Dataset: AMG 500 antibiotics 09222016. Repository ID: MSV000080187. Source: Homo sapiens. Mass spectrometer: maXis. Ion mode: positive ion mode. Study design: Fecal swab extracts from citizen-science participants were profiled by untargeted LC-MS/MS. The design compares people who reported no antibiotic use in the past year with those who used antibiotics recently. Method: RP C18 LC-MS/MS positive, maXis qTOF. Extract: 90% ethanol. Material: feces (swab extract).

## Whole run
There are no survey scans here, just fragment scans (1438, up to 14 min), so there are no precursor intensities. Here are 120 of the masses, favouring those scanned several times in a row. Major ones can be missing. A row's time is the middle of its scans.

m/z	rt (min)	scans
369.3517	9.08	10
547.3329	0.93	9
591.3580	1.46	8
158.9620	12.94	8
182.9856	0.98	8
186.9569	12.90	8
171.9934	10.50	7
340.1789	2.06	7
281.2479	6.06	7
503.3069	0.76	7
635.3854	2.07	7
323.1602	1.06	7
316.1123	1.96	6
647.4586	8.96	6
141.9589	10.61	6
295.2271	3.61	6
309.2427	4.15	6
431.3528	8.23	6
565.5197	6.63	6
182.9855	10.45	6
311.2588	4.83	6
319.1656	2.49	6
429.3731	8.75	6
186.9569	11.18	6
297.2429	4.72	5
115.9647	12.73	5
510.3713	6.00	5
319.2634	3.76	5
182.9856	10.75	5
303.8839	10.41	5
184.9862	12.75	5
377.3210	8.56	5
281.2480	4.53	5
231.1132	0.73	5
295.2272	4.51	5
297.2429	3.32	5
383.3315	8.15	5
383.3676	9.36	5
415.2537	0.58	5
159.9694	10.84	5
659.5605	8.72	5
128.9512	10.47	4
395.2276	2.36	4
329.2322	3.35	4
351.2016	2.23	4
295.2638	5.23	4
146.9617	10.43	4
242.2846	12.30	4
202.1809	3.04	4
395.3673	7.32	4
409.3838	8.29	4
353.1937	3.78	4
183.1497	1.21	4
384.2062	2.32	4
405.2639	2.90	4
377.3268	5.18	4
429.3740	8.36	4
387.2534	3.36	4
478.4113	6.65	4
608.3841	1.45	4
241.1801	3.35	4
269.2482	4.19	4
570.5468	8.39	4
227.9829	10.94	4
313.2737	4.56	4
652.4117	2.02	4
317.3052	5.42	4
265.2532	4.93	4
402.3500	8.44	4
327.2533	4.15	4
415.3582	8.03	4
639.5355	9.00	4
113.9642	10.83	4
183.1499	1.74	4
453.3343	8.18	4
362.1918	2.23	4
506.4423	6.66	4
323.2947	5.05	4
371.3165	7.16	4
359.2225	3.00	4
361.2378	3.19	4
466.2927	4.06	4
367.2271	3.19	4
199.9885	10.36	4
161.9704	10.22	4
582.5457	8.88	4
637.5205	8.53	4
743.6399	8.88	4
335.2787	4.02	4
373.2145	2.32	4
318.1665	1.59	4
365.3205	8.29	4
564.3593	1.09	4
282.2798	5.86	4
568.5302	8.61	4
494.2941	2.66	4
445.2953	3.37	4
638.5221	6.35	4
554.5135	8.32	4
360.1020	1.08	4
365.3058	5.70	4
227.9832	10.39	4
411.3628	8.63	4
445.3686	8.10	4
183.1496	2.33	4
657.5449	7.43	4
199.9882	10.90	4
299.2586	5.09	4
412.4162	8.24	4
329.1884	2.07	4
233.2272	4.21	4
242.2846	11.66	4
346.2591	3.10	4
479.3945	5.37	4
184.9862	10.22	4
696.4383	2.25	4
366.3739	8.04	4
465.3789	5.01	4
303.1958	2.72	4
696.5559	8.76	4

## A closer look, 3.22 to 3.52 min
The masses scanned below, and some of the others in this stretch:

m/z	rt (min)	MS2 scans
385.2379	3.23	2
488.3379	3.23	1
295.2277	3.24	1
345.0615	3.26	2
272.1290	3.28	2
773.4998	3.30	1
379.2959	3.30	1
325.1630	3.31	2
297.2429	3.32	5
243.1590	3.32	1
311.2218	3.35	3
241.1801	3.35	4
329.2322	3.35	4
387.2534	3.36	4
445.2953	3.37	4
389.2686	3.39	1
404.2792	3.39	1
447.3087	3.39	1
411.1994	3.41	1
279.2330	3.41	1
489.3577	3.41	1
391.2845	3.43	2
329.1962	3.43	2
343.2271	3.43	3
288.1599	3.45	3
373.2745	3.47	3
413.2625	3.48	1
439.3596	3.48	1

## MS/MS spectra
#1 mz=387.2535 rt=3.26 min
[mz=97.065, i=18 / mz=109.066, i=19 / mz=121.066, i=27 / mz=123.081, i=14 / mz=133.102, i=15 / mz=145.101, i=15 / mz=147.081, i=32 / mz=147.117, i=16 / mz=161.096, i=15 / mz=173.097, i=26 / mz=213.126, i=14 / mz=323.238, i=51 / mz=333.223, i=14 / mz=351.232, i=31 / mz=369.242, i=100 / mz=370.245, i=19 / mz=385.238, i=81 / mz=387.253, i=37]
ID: Composition C24H35O4+; not identified further. Confidence 0.97. Class: Steroids and steroid derivatives.
Assigned peaks:
97.065 C6H9O+
109.066 C7H9O+
121.066 C8H9O+
123.081 C8H11O+
133.102 C10H13+
145.101 C11H13+
147.081 C10H11O+
147.117 C11H15+
161.096 C11H13O+
173.097 C12H13O+
323.238 C23H31O+ (CH2O2 + H2O lost)
333.223 C24H29O+ (3 H2O lost)
351.232 C24H31O2+ (2 H2O lost)
369.242 C24H33O3+ (H2O lost)
387.253 C24H35O4+ (precursor)

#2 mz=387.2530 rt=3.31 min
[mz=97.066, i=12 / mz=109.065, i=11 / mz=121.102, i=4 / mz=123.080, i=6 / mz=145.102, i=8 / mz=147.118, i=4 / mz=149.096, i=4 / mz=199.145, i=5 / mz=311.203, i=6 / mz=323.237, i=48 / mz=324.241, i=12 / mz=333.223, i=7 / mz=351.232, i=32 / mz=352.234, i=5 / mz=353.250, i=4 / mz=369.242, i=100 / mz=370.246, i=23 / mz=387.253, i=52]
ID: Composition C24H35O4+; not identified further. Confidence 1.00. Class: Steroids and steroid derivatives.
Assigned peaks:
97.066 C6H9O+
109.065 C7H9O+
121.102 C9H13+
123.080 C8H11O+
145.102 C11H13+
147.118 C11H15+
311.203 C21H27O2+ (C3H8O2 lost)
323.237 C23H31O+ (CH2O2 + H2O lost)
333.223 C24H29O+ (3 H2O lost)
351.232 C24H31O2+ (2 H2O lost)
369.242 C24H33O3+ (H2O lost)
387.253 C24H35O4+ (precursor)

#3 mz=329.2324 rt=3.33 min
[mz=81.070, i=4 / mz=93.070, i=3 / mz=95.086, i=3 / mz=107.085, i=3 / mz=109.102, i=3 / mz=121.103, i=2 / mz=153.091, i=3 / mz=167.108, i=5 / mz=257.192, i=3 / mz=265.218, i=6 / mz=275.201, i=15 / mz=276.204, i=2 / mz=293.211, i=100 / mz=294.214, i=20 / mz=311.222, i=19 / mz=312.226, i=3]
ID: C18H33O5+; most likely C18H32O5 as [M+H]+. No structure assigned. Confidence 0.80.
Assigned peaks:
81.070 C6H9+
265.218 C17H29O2+ (CH2O2 + H2O lost)
275.201 C18H27O2+ (3 H2O lost)
293.211 C18H29O3+ (2 H2O lost)
311.222 C18H31O4+ (H2O lost)

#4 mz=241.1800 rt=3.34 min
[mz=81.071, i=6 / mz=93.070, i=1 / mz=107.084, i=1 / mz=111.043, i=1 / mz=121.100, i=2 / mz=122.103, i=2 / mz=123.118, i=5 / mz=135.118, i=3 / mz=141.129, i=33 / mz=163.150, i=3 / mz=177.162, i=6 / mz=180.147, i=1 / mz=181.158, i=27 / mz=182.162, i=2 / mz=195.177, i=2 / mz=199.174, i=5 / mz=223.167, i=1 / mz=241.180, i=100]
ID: Composition C14H25O3+; not identified further. This scan alone may not settle the call. Confidence 0.92.
Assigned peaks:
81.071 C6H9+ (C8H16O3 lost)
123.118 C9H15+ (C5H10O3 lost)
135.118 C10H15+ (C4H10O3 lost)
141.129 C9H17O+ (C5H8O2 lost)
181.158 C12H21O+ (C2H4O2 lost)
241.180 C14H25O3+ (precursor)

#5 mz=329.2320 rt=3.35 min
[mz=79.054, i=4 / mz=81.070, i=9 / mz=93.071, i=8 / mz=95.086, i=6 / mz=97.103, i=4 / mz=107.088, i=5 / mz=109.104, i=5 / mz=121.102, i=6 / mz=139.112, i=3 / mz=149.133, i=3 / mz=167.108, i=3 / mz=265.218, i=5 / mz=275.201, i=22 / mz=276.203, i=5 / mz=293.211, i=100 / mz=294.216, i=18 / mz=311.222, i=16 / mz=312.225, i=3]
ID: C18H33O5+; most likely C18H32O5 as [M+H]+. No structure assigned. Confidence 0.70. Class: Fatty Acyls.
Assigned peaks:
81.070 C6H9+
93.071 C7H9+
95.086 C7H11+
121.102 C9H13+
265.218 C17H29O2+ (CH2O2 + H2O lost)
275.201 C18H27O2+ (3 H2O lost)
293.211 C18H29O3+ (2 H2O lost)
311.222 C18H31O4+ (H2O lost)

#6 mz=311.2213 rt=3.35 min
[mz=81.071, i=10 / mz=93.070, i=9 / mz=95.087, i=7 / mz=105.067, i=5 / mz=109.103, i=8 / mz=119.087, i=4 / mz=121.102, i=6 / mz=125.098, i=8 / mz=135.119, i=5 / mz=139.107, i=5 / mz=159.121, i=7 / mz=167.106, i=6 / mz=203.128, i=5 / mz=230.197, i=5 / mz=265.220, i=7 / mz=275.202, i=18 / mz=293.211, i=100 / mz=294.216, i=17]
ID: Elutes with scan 3, and the two masses fit one molecule, C18H32O5, as [M+H]+ there and [M+H-H2O]+ here. That would make the ion C18H31O4+.
Assigned peaks:
93.070 C7H9+
121.102 C9H13+ (C9H18O4 lost)
167.106 C10H15O2+ (C8H16O2 lost)
203.128 C10H19O4+ (C8H12 lost)
275.202 C18H27O2+ (2 H2O lost)
293.211 C18H29O3+ (H2O lost)

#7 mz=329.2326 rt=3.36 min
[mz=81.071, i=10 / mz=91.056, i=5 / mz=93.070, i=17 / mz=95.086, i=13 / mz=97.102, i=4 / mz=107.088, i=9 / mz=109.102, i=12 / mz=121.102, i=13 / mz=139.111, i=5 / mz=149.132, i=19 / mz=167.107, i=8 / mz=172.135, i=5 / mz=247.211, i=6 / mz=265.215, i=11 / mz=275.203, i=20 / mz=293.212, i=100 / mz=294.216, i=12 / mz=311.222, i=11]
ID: Composition C18H33O5+; not identified further. Confidence 1.00. Class: Fatty Acyls.
Assigned peaks:
81.071 C6H9+
93.070 C7H9+
95.086 C7H11+
97.102 C7H13+
109.102 C8H13+
121.102 C9H13+
139.111 C9H15O+ (C9H18O4 lost)
149.132 C11H17+ (C7H16O5 lost)
167.107 C10H15O2+ (C8H18O3 lost)
275.203 C18H27O2+ (3 H2O lost)
293.212 C18H29O3+ (2 H2O lost)
311.222 C18H31O4+ (H2O lost)

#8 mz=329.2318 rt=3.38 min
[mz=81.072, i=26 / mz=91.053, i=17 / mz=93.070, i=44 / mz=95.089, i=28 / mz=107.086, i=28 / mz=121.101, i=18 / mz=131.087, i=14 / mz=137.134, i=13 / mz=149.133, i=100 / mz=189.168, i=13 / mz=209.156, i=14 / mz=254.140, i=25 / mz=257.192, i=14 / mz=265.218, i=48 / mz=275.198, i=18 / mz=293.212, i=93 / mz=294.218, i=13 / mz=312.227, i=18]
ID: Composition C18H33O5+; not identified further.

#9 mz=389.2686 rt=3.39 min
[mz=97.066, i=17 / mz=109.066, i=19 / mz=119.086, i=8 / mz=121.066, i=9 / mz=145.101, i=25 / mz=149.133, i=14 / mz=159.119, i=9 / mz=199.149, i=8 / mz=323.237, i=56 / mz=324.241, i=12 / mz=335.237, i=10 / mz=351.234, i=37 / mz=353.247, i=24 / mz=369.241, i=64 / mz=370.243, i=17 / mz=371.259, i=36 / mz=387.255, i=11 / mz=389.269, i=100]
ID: Composition C24H37O4+; not identified further. Confidence 1.00. Class: Steroids and steroid derivatives.
Assigned peaks:
97.066 C6H9O+
119.086 C9H11+
145.101 C11H13+
149.133 C11H17+
199.149 C15H19+ (C9H18O4 lost)
323.237 C23H31O+
335.237 C24H31O+ (3 H2O lost)
353.247 C24H33O2+ (2 H2O lost)
371.259 C24H35O3+ (H2O lost)
389.269 C24H37O4+ (precursor)

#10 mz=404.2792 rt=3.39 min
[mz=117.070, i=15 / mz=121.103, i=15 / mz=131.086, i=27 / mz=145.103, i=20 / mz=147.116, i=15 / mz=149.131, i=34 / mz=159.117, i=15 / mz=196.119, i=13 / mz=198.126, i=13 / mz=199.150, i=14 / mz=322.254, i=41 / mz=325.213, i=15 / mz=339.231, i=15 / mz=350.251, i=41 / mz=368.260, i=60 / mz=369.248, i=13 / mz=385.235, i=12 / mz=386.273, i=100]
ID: C24H38NO4+; most likely C24H37NO4 as [M+H]+. No structure assigned.

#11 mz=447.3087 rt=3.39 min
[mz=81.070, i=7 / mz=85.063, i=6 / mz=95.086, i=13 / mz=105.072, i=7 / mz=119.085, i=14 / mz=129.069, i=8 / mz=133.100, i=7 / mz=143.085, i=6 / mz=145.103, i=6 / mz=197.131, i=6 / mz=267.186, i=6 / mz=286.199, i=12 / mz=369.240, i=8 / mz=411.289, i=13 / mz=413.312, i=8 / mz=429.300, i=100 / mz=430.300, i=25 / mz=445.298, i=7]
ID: Composition C27H43O5+; not identified further. This scan alone may not settle the call. Confidence 0.94.
Chance of each structure for C27H42O5 [M+H]+:
CC1CCC2(OC1)OC1CC3C4CCC5CC(O)CCC5(C)C4C(=O)C(O)C3(C)C1C2C: 0.25
CC1CCC2(OC1)OC1CC3C4CC(=O)C5(O)CC(O)CCC5(C)C4CCC3(C)C1C2C: 0.10
CC(CCC(=O)O)C1CCC2(C)C3C(=O)CC4C(C)(C)C(O)CCC4(C)C3C(=O)CC12C: 0.05
Leontogenin, CC1CCC2(OC1)OC1CC3C4C(CCC3(C)C1C2C)C1(C)CCC(O)CC1(O)C4C=O: 0.04
other: 0.56
Assigned peaks:
81.070 C6H9+
95.086 C7H11+
119.085 C9H11+
129.069 C10H9+
411.289 C27H39O3+ (2 H2O lost)
429.300 C27H41O4+ (H2O lost)

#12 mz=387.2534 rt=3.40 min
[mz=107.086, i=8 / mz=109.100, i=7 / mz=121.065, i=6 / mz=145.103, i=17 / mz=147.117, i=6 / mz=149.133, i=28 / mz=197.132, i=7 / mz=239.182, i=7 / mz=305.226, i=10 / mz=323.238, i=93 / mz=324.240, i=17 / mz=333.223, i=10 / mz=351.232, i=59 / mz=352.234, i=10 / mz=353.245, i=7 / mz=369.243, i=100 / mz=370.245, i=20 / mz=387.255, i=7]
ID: Composition C24H35O4+; not identified further. Confidence 0.99. Class: Steroids and steroid derivatives.
Assigned peaks:
107.086 C8H11+
109.100 C8H13+
121.065 C8H9O+
147.117 C11H15+
149.133 C11H17+
197.132 C15H17+ (C9H18O4 lost)
305.226 C23H29+
323.238 C23H31O+ (CH2O2 + H2O lost)
333.223 C24H29O+ (3 H2O lost)
351.232 C24H31O2+ (2 H2O lost)
369.243 C24H33O3+ (H2O lost)
387.255 C24H35O4+ (precursor)

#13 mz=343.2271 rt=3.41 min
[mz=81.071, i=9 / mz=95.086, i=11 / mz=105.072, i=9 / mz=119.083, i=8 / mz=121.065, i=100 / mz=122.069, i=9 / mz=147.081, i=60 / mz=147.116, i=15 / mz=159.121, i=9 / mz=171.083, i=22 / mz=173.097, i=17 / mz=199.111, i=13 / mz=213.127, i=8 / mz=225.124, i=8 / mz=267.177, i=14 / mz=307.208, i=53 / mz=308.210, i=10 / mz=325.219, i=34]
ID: C22H31O3+; most likely C22H30O3 as [M+H]+. No structure assigned. Confidence 0.81. Class: Steroids and steroid derivatives.
Assigned peaks:
81.071 C6H9+
95.086 C7H11+
121.065 C8H9O+
147.081 C10H11O+ (C12H20O2 lost)
147.116 C11H15+ (C11H16O3 lost)
173.097 C12H13O+ (C10H18O2 lost)
199.111 C14H15O+ (C8H16O2 lost)
213.127 C15H17O+ (C7H14O2 lost)
307.208 C22H27O+ (2 H2O lost)
325.219 C22H29O2+ (H2O lost)

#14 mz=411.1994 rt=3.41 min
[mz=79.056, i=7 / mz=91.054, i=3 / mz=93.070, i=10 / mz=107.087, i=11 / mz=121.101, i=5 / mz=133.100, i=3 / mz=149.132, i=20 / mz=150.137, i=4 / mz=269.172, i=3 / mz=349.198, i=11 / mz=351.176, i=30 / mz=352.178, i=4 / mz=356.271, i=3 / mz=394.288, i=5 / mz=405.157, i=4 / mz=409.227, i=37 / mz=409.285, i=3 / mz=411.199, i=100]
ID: Composition C19H32NaO8+; not identified further. This scan alone may not settle the call.

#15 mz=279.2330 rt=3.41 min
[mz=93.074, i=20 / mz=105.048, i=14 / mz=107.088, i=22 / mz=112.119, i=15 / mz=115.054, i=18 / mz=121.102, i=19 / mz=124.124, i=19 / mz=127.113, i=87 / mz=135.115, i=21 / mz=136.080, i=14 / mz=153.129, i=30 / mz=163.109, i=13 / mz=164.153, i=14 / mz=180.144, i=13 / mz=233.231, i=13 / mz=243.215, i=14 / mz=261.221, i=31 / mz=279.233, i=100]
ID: Ion formula probably C18H31O2+. Some main peaks are unassigned, so the spectrum may be mixed.

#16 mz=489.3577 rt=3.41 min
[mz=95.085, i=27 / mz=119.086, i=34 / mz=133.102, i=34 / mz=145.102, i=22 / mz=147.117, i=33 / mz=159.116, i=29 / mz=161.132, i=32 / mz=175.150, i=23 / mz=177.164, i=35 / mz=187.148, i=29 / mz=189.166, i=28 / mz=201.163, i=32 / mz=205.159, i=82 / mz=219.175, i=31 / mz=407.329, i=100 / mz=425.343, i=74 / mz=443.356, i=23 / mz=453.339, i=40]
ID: C30H49O5+; most likely C30H48O5 as [M+H]+. No structure assigned. Confidence 0.95. Class: Prenol lipids.
Assigned peaks:
95.085 C7H11+
119.086 C9H11+
145.102 C11H13+
147.117 C11H15+
161.132 C12H17+
177.164 C13H21+
187.148 C14H19+
201.163 C15H21+
205.159 C14H21O+
219.175 C15H23O+
425.343 C29H45O2+ (CH2O2 + H2O lost)
453.339 C30H45O3+ (2 H2O lost)

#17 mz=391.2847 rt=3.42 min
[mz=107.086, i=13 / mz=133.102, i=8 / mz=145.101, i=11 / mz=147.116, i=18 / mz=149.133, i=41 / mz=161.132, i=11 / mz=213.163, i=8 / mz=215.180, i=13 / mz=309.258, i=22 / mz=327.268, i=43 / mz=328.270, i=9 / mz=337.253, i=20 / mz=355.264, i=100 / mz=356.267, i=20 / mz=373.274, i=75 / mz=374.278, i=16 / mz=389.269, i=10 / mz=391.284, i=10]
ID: C24H39O4+; most likely C24H38O4 as [M+H]+. No structure assigned. Confidence 0.96. Class: Steroids and steroid derivatives.
Chance of each structure for C24H38O4 [M+H]+:
12-Ketolithocholic acid, CC(CCC(=O)O)C1CCC2C3CCC4CC(O)CCC4(C)C3CC(=O)C12C: 0.21
3beta-Hydroxy-11-oxo-5beta-cholan-24-oic Acid, CC(CCC(=O)O)C1CCC2C3CCC4CC(O)CCC4(C)C3C(=O)CC12C: 0.06
3a,7k-chenodeoxy-cholic-acid, CC(CCC(=O)O)C1CCC2C3C(=O)CC4CC(O)CCC4(C)C3CCC12C: 0.06
7beta-Hydroxy-12-oxo-5beta-cholan-24-oic Acid, CC(CCC(=O)O)C1CCC2C3C(O)CC4CCCCC4(C)C3CC(=O)C12C: 0.03
other: 0.64
Assigned peaks:
107.086 C8H11+
133.102 C10H13+
145.101 C11H13+
147.116 C11H15+
149.133 C11H17+
161.132 C12H17+
213.163 C16H21+ (C8H18O4 lost)
215.180 C16H23+ (C8H16O4 lost)
309.258 C23H33+
327.268 C23H35O+ (CH2O2 + H2O lost)
337.253 C24H33O+ (3 H2O lost)
355.264 C24H35O2+ (2 H2O lost)
373.274 C24H37O3+ (H2O lost)
391.284 C24H39O4+ (precursor)

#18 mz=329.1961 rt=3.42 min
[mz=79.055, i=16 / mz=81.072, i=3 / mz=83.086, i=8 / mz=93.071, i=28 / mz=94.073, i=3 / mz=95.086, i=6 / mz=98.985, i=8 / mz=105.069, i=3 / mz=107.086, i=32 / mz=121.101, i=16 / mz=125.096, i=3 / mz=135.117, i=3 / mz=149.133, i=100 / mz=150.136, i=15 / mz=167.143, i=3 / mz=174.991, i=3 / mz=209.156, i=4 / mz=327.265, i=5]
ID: C17H29O6+; most likely C17H28O6 as [M+H]+. No structure assigned. Confidence 0.87. Class: Carboxylic acids and derivatives.
Assigned peaks:
79.055 C6H7+
83.086 C6H11+
93.071 C7H9+
95.086 C7H11+
107.086 C8H11+
121.101 C9H13+
149.133 C11H17+ (C6H12O6 lost)

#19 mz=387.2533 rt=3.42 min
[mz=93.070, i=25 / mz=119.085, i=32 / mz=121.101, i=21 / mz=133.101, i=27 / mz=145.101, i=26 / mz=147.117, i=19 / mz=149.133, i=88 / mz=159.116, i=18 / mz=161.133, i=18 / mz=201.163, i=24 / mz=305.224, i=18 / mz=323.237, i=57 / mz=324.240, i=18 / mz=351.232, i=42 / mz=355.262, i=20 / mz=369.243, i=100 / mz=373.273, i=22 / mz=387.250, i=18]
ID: Composition C24H35O4+; not identified further. Confidence 0.99. Class: Steroids and steroid derivatives.
Assigned peaks:
93.070 C7H9+
119.085 C9H11+
121.101 C9H13+
133.101 C10H13+
145.101 C11H13+
147.117 C11H15+
149.133 C11H17+
159.116 C12H15+
161.133 C12H17+
201.163 C15H21+ (C9H14O4 lost)
323.237 C23H31O+ (CH2O2 + H2O lost)
351.232 C24H31O2+ (2 H2O lost)
369.243 C24H33O3+ (H2O lost)
387.250 C24H35O4+ (precursor)

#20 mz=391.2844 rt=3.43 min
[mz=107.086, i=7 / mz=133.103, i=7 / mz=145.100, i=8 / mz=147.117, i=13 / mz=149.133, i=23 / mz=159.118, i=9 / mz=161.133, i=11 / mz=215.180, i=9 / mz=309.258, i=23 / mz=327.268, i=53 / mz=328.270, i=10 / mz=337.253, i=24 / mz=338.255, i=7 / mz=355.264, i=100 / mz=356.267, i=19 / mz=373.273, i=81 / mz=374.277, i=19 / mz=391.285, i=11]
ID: Tentatively 12-Ketolithocholic acid, CC(CCC(=O)O)C1CCC2C3CCC4CC(O)CCC4(C)C3CC(=O)C12C (C24H38O4, [M+H]+). Confidence 0.59. Class: Steroids and steroid derivatives.
Chance of each structure for C24H38O4 [M+H]+:
12-Ketolithocholic acid, CC(CCC(=O)O)C1CCC2C3CCC4CC(O)CCC4(C)C3CC(=O)C12C: 0.59
CC(CCC(=O)O)C1CCC2C3CCC4CCCCC4(C)C3C(=O)C(O)C12C: 0.07
3beta-Hydroxy-11-oxo-5beta-cholan-24-oic Acid, CC(CCC(=O)O)C1CCC2C3CCC4CC(O)CCC4(C)C3C(=O)CC12C: 0.04
3a,7k-chenodeoxy-cholic-acid, CC(CCC(=O)O)C1CCC2C3C(=O)CC4CC(O)CCC4(C)C3CCC12C: 0.04
7beta-Hydroxy-12-oxo-5beta-cholan-24-oic Acid, CC(CCC(=O)O)C1CCC2C3C(O)CC4CCCCC4(C)C3CC(=O)C12C: 0.04
other: 0.22
Assigned peaks:
107.086 C8H11+
147.117 C11H15+
149.133 C11H17+
159.118 C12H15+
161.133 C12H17+
215.180 C16H23+ (C8H16O4 lost)
309.258 C23H33+
327.268 C23H35O+ (CH2O2 + H2O lost)
337.253 C24H33O+ (3 H2O lost)
355.264 C24H35O2+ (2 H2O lost)
373.273 C24H37O3+ (H2O lost)
391.285 C24H39O4+ (precursor)

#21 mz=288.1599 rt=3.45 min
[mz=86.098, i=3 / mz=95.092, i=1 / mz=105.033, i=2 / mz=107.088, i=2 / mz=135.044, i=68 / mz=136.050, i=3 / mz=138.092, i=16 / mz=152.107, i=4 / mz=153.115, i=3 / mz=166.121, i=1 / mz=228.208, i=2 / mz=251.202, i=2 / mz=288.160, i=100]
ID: Likely Piperanine, O=C(C=CCCc1ccc2c(c1)OCO2)N1CCCCC1 or a close isomer (C17H21NO3, [M+H]+). This scan alone may not settle the call. Confidence 0.77.
Chance of each structure for C17H21NO3 [M+H]+:
Piperanine, O=C(C=CCCc1ccc2c(c1)OCO2)N1CCCCC1: 0.45
other: 0.55
Assigned peaks:
135.044 C8H7O2+ (C9H15NO lost)
138.092 C8H12NO+ (C9H10O2 lost)
152.107 C9H14NO+ (C8H8O2 lost)
288.160 C17H22NO3+ (precursor)

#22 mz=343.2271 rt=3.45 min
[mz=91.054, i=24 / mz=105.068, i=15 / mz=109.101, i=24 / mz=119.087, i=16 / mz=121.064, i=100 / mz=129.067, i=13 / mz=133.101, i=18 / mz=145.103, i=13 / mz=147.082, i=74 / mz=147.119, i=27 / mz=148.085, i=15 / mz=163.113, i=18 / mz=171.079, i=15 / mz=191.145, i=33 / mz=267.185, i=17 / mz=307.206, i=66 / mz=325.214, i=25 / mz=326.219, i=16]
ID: C22H31O3+; most likely C22H30O3 as [M+H]+. No structure assigned. Confidence 0.81.
Chance of each structure for C22H30O3 [M+H]+:
3-oxo-23,24-bisnorchola-1,4-dien-22-oate, CC(C(=O)O)C1CCC2C3CCC4=CC(=O)C=CC4(C)C3CCC12C: 0.10
CC(C=O)C1CCC2C3C(O)CC4=CC(=O)C=CC4(C)C3CCC12C: 0.09
CC(C=O)C1CCC2C3CCC4=CC(=O)C=CC4(C)C3CC(O)C12C: 0.05
boldenone propionate, CCC(=O)OC1CCC2C3CCC4=CC(=O)C=CC4(C)C3CCC12C: 0.05
other: 0.71
Assigned peaks:
91.054 C7H7+
109.101 C8H13+
121.064 C8H9O+
133.101 C10H13+
147.082 C10H11O+ (C12H20O2 lost)
163.113 C11H15O+ (C11H16O2 lost)
307.206 C22H27O+ (2 H2O lost)

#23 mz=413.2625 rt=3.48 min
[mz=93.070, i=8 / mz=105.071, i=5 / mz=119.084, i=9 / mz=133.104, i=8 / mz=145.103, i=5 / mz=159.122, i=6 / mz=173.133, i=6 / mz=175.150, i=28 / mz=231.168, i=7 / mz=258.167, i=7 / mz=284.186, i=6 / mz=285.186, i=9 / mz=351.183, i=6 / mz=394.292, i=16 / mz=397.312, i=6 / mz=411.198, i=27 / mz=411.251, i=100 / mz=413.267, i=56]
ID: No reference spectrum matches. No confident formula. Fragments with one fitting formula: 173.133 C13H17+, 93.070 C7H9+.

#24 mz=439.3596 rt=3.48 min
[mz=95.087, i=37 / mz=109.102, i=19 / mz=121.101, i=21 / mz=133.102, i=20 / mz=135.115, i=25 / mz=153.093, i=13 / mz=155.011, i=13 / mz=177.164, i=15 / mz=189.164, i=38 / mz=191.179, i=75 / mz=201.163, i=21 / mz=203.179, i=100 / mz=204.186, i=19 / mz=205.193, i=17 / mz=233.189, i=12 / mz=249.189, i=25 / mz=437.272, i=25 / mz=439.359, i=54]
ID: Ion formula probably C30H47O2+. Confidence 0.83. Class: Prenol lipids.
Assigned peaks:
109.102 C8H13+
121.101 C9H13+
133.102 C10H13+
177.164 C13H21+
189.164 C14H21+
191.179 C14H23+
201.163 C15H21+
203.179 C15H23+
233.189 C16H25O+
439.359 C30H47O2+ (precursor)

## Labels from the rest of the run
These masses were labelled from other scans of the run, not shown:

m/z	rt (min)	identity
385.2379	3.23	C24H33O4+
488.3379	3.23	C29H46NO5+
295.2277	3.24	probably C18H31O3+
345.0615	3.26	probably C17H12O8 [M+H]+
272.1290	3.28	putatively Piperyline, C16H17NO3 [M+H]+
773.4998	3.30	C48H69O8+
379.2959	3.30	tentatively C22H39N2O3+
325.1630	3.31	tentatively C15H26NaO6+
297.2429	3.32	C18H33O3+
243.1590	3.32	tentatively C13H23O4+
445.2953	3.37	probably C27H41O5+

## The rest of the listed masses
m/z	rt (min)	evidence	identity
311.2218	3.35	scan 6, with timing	probably [M+H-H2O]+ of the molecule that gives 329.2322 (C18H32O5)
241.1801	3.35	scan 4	probably C14H25O3+
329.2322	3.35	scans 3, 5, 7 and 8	probably C18H32O5 [M+H]+
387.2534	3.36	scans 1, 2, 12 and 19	C24H35O4+
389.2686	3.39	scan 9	C24H37O4+
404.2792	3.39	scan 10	probably C24H37NO4 [M+H]+
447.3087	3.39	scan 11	probably C27H43O5+
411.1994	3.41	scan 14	probably C19H32NaO8+
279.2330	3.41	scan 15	tentatively C18H31O2+ (the spectrum may be mixed)
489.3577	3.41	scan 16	probably C30H48O5 [M+H]+
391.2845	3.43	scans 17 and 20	tentatively 12-Ketolithocholic acid, C24H38O4 [M+H]+
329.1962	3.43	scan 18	probably C17H28O6 [M+H]+
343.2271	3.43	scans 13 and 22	probably C22H30O3 [M+H]+
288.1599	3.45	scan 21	likely Piperanine or an isomer, C17H21NO3 [M+H]+
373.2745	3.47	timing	probably [M+H-H2O]+ of the molecule that gives 391.2845 (tentatively 12-Ketolithocholic acid)
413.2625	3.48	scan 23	not assigned
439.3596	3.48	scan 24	tentatively C30H47O2+

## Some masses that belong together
- At 3.35 min, 2 masses probably come from one molecule, C18H32O5: 329.2322 [M+H]+ and 311.2218 [M+H-H2O]+.
- At 3.43 min, 2 masses probably come from one molecule, tentatively 12-Ketolithocholic acid (C24H38O4): 391.2845 [M+H]+ and 373.2745 [M+H-H2O]+.